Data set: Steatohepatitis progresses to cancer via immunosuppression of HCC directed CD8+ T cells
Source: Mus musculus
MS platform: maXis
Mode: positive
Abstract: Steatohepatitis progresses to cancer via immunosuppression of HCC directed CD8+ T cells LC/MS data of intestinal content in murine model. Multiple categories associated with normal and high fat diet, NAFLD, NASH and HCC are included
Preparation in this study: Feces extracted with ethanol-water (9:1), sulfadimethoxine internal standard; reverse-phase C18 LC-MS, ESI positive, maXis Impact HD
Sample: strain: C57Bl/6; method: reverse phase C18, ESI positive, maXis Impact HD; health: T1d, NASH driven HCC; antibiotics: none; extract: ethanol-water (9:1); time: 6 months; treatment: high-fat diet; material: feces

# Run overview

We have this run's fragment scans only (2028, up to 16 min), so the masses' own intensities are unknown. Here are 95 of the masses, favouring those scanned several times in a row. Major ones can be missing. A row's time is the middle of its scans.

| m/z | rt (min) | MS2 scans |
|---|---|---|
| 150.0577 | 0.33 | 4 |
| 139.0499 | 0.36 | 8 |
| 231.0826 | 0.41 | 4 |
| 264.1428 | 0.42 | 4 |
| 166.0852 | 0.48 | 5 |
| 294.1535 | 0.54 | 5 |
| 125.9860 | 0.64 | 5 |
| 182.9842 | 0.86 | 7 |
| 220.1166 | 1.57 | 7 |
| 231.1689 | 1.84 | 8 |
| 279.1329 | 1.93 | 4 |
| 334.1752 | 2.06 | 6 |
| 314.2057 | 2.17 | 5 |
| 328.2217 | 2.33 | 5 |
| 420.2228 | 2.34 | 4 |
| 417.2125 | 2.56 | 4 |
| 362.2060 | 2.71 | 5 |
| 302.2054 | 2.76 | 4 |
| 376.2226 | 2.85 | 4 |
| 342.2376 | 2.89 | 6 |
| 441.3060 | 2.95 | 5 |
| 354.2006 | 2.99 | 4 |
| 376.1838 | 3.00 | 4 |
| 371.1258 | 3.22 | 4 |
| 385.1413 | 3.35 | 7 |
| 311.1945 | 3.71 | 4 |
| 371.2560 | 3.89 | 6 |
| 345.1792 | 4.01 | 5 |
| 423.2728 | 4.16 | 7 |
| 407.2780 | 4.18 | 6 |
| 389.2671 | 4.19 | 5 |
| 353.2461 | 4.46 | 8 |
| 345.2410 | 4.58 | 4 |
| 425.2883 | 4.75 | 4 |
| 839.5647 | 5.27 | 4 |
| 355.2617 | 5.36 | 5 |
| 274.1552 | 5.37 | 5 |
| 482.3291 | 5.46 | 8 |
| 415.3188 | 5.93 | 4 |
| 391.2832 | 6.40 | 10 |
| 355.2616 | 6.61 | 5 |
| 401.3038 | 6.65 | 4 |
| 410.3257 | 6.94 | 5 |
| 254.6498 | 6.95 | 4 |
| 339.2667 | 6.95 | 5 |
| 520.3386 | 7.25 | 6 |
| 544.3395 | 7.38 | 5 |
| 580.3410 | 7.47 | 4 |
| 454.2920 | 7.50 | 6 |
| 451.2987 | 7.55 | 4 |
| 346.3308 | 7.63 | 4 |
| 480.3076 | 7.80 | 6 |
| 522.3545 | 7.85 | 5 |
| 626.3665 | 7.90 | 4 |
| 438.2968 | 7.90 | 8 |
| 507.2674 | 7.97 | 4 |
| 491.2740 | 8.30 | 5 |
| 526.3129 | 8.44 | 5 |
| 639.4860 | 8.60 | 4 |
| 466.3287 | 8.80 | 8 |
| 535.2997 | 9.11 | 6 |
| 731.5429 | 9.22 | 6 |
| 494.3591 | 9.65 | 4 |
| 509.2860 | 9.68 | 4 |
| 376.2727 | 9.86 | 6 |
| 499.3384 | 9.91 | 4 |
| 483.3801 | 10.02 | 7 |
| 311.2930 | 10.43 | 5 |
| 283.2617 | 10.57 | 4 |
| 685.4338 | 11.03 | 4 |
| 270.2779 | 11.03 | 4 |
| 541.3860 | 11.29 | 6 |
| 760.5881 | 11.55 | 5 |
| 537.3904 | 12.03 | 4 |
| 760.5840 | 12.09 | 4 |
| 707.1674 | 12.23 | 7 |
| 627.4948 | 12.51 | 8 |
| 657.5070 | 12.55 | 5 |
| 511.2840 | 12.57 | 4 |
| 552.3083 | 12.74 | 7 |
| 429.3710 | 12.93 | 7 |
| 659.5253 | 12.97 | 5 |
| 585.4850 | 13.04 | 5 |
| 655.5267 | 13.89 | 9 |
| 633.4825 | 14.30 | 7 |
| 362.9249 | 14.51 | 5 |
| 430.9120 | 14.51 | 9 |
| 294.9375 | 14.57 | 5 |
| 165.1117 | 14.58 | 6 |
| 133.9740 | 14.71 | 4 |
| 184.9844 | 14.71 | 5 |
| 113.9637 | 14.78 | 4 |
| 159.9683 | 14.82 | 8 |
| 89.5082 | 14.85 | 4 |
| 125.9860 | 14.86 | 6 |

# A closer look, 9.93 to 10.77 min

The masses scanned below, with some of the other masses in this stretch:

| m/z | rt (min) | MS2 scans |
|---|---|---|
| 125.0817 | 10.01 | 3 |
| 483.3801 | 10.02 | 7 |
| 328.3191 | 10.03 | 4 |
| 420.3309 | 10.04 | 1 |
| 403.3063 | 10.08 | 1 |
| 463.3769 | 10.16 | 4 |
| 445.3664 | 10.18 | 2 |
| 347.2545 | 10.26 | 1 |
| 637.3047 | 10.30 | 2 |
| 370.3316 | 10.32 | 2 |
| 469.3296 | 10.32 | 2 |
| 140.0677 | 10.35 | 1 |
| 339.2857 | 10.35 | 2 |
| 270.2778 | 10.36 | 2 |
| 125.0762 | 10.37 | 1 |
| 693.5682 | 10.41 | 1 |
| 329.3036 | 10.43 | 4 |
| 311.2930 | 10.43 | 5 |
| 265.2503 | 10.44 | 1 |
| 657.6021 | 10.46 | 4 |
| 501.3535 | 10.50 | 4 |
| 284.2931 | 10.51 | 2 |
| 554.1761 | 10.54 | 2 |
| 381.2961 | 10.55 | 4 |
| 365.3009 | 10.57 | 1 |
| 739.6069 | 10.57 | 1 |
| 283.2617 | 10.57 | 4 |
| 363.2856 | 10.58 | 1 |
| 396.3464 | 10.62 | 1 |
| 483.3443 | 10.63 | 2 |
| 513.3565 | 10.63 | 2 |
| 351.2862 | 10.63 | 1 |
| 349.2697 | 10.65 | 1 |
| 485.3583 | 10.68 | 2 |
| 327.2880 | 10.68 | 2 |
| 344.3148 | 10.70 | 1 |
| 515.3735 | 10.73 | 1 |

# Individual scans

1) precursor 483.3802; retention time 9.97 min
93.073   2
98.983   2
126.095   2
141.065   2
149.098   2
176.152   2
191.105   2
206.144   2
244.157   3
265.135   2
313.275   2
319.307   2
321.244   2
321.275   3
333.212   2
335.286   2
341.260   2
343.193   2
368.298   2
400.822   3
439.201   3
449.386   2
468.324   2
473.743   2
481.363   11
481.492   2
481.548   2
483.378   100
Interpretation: Ion formula C30H52NaO3+; adduct and structure open. A better scan would help confirm this.

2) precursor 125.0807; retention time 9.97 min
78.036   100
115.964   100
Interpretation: Best ion formula, uncertain: C5H9N4+. A better scan would help confirm this.

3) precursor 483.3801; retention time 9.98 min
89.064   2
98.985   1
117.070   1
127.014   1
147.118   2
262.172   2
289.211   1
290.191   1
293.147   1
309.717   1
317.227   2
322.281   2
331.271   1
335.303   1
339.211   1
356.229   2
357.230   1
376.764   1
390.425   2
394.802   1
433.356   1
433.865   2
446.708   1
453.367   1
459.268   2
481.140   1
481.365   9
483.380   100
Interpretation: Ion formula C30H52NaO3+; adduct and structure open. A better scan would help confirm this.

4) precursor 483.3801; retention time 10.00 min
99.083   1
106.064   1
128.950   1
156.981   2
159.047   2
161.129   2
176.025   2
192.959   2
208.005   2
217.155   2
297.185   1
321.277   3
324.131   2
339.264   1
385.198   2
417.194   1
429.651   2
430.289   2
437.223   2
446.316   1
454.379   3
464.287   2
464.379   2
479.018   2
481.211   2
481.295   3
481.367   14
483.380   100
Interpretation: Ion formula C30H52NaO3+; adduct and structure open. A better scan would help confirm this.

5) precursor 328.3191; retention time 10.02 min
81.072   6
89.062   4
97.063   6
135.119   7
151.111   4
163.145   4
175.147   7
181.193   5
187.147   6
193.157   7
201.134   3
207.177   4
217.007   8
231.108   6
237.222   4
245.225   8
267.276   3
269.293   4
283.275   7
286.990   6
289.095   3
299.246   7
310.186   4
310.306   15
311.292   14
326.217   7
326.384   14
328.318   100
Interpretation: Best ion formula, uncertain: C20H42NO2+.

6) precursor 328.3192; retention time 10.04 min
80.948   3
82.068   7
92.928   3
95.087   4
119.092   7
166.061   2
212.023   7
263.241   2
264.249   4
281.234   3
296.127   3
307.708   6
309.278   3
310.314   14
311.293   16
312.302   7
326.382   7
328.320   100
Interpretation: Ion formula C20H42NO2+; adduct and structure open.

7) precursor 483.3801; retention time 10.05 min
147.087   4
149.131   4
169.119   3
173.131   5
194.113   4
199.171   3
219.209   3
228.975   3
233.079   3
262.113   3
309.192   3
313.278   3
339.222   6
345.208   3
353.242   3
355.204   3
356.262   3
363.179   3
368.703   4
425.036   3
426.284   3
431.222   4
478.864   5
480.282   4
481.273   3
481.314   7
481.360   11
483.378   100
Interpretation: Best ion formula, uncertain: C30H52NaO3+. A better scan would help confirm this.

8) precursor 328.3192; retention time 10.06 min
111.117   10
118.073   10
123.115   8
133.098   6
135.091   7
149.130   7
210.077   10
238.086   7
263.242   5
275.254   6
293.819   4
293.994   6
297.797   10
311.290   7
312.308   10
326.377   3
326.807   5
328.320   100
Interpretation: Best ion formula, uncertain: C20H42NO2+. A better scan would help confirm this.

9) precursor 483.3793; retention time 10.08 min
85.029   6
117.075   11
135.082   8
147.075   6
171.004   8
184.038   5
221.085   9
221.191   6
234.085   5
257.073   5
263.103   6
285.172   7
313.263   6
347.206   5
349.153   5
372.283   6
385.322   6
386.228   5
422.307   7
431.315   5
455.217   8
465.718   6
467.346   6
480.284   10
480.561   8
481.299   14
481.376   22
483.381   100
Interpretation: Best ion formula, uncertain: C30H52NaO3+. A better scan would help confirm this.

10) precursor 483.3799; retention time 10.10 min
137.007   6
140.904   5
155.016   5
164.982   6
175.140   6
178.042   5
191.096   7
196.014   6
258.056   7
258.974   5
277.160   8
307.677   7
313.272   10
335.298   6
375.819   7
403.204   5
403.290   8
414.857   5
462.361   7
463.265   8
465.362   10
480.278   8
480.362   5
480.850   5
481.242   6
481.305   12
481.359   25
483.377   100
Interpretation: Best ion formula, uncertain: C30H52NaO3+. A better scan would help confirm this.

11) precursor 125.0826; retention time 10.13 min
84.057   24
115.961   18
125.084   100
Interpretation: Best ion formula, uncertain: C5H9N4+. A better scan would help confirm this.
Fragment ions:
  84.057: C3H6N3+ loss of C2H3N

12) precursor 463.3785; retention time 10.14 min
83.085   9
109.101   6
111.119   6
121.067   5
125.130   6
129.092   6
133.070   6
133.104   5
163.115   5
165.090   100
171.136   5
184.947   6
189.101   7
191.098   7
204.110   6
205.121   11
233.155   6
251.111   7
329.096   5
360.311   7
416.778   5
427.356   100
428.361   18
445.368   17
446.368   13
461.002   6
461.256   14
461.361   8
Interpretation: Best ion formula, uncertain: C29H51O4+.
Fragment ions:
  445.368: C29H49O3+ loss of H2O
  427.356: C29H47O2+ loss of 2 H2O
  233.155: C15H21O2+
  205.121: C13H17O2+
  171.136: C10H19O2+
  165.090: C10H13O2+
  129.092: C7H13O2+
  109.101: C8H13+
  83.085: C6H11+

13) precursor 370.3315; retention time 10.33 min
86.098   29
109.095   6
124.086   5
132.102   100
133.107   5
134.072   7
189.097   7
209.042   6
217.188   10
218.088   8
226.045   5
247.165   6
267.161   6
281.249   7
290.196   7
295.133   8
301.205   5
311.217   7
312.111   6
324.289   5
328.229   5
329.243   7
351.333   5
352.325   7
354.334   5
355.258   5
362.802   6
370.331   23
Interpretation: Ion formula C22H44NO3+; adduct and structure open.
Fragment ions:
  370.331: C22H44NO3+ precursor
  324.289: C20H38NO2+ loss of C2H6O
  281.249: C18H33O2+ loss of C4H11NO
  132.102: C6H14NO2+
  86.098: C5H12N+

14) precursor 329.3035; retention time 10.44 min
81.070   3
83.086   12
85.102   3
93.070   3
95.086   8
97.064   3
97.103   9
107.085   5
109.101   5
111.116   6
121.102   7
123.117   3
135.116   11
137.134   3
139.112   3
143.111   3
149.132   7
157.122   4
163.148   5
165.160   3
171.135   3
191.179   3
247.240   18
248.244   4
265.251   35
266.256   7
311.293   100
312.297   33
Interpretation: Likely formula C20H40O3 ([M+H]+, ion C20H41O3+). Likely class: Fatty Acyls.
Fragment ions:
  311.293: C20H39O2+ loss of H2O
  265.251: C18H33O+
  247.240: C18H31+
  163.148: C12H19+
  149.132: C11H17+
  135.116: C10H15+
  121.102: C9H13+
  111.116: C8H15+
  109.101: C8H13+
  107.085: C8H11+
  97.103: C7H13+
  95.086: C7H11+
  83.086: C6H11+
Candidates for C20H40O3 [M+H]+, with the chance of each:
  ethyl 12-hydroxyoctadecanoate, CCCCCCC(O)CCCCCCCCCCC(=O)OCC: 0.09
  ethyl 10-hydroxyoctadecanoate, CCCCCCCCC(O)CCCCCCCCC(=O)OCC: 0.07
  ethyl 9-hydroxyoctadecanoate, CCCCCCCCCC(O)CCCCCCCC(=O)OCC: 0.06
  something else: 0.78

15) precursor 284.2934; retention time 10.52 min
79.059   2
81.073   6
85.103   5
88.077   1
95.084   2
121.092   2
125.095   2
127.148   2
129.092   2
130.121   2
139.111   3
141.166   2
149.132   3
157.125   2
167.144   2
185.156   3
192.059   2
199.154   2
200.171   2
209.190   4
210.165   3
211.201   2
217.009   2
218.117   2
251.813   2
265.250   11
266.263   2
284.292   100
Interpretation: Best ion formula, uncertain: C18H38NO+. A better scan would help confirm this.

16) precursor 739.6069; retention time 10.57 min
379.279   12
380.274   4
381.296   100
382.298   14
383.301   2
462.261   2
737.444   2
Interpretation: Ion formula C42H84NaO8+; adduct and structure open.
Fragment ions:
  379.279: C21H40NaO4+

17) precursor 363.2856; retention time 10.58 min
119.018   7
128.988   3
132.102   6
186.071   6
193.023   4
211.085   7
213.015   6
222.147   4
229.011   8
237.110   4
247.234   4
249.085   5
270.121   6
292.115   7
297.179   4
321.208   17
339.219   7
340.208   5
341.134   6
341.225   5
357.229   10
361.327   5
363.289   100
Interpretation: Ion formula C21H40NaO3+; adduct and structure open. Another ion of the same compound would help confirm this.

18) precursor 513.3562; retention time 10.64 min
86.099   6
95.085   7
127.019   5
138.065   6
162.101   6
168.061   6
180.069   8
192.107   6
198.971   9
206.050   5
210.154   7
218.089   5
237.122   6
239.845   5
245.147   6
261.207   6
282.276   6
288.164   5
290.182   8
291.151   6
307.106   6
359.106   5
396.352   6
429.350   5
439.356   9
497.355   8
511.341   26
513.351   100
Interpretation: Best ion formula, uncertain: C30H50NaO5+. A better scan would help confirm this.

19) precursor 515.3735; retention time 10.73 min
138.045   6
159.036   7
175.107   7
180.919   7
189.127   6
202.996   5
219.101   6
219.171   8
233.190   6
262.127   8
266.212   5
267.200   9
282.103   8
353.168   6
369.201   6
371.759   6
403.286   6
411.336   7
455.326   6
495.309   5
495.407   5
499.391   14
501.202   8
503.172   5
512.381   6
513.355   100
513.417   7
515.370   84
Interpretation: Best ion formula, uncertain: C30H52NaO5+. A better scan would help confirm this.

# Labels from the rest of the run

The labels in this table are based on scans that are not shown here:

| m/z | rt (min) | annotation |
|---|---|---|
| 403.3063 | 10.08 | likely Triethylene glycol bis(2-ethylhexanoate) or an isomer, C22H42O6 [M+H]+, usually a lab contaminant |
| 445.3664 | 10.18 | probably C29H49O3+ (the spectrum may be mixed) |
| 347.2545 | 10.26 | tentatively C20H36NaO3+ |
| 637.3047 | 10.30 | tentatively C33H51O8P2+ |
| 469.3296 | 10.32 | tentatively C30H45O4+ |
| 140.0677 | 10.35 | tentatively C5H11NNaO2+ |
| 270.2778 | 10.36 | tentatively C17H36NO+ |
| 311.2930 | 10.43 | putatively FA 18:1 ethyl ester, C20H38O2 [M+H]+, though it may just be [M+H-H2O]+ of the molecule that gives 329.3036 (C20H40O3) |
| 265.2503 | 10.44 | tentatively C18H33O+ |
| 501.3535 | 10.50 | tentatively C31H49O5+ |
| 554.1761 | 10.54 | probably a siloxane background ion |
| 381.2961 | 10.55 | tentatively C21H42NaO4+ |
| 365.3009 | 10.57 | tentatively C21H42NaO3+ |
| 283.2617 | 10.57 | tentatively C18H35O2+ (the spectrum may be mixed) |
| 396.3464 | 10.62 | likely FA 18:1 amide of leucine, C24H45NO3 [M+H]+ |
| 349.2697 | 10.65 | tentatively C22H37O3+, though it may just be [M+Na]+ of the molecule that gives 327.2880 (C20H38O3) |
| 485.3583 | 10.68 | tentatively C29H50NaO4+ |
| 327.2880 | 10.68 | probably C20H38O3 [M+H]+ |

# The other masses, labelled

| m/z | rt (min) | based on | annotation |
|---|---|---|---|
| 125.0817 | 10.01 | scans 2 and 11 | tentatively C5H9N4+ |
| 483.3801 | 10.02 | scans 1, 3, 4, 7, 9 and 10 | probably C30H52NaO3+ |
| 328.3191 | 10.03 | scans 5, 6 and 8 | tentatively C20H42NO2+ |
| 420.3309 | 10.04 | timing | probably [M+NH4]+ of the molecule that gives 403.3063 (likely Triethylene glycol bis(2-ethylhexanoate) or an isomer), usually a lab contaminant |
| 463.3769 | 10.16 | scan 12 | tentatively C29H51O4+ |
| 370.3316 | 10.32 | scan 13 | C22H44NO3+ |
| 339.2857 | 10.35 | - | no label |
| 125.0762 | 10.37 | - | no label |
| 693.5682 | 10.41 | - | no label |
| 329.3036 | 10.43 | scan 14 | probably C20H40O3 [M+H]+ |
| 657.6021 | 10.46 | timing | probably [2M+H]+ of the molecule that gives 329.3036 (C20H40O3) |
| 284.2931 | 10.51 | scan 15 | tentatively C18H38NO+ |
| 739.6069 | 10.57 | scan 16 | C42H84NaO8+ |
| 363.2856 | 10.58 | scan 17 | probably C21H40NaO3+ |
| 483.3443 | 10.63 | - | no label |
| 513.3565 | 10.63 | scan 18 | tentatively C30H50NaO5+ |
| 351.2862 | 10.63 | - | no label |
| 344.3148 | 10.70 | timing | probably [M+NH4]+ of the molecule that gives 327.2880 (C20H38O3) |
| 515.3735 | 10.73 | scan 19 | tentatively C30H52NaO5+ |

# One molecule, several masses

- At 10.08 min, 2 masses probably come from one molecule, likely Triethylene glycol bis(2-ethylhexanoate) or an isomer (C22H42O6), usually a lab contaminant: 403.3063 [M+H]+ and 420.3309 [M+NH4]+.
- At 10.43 min, 2 masses probably come from one molecule, C20H40O3: 329.3036 [M+H]+ and 657.6021 [2M+H]+.
- At 10.68 min, 2 masses probably come from one molecule, C20H38O3: 327.2880 [M+H]+ and 344.3148 [M+NH4]+.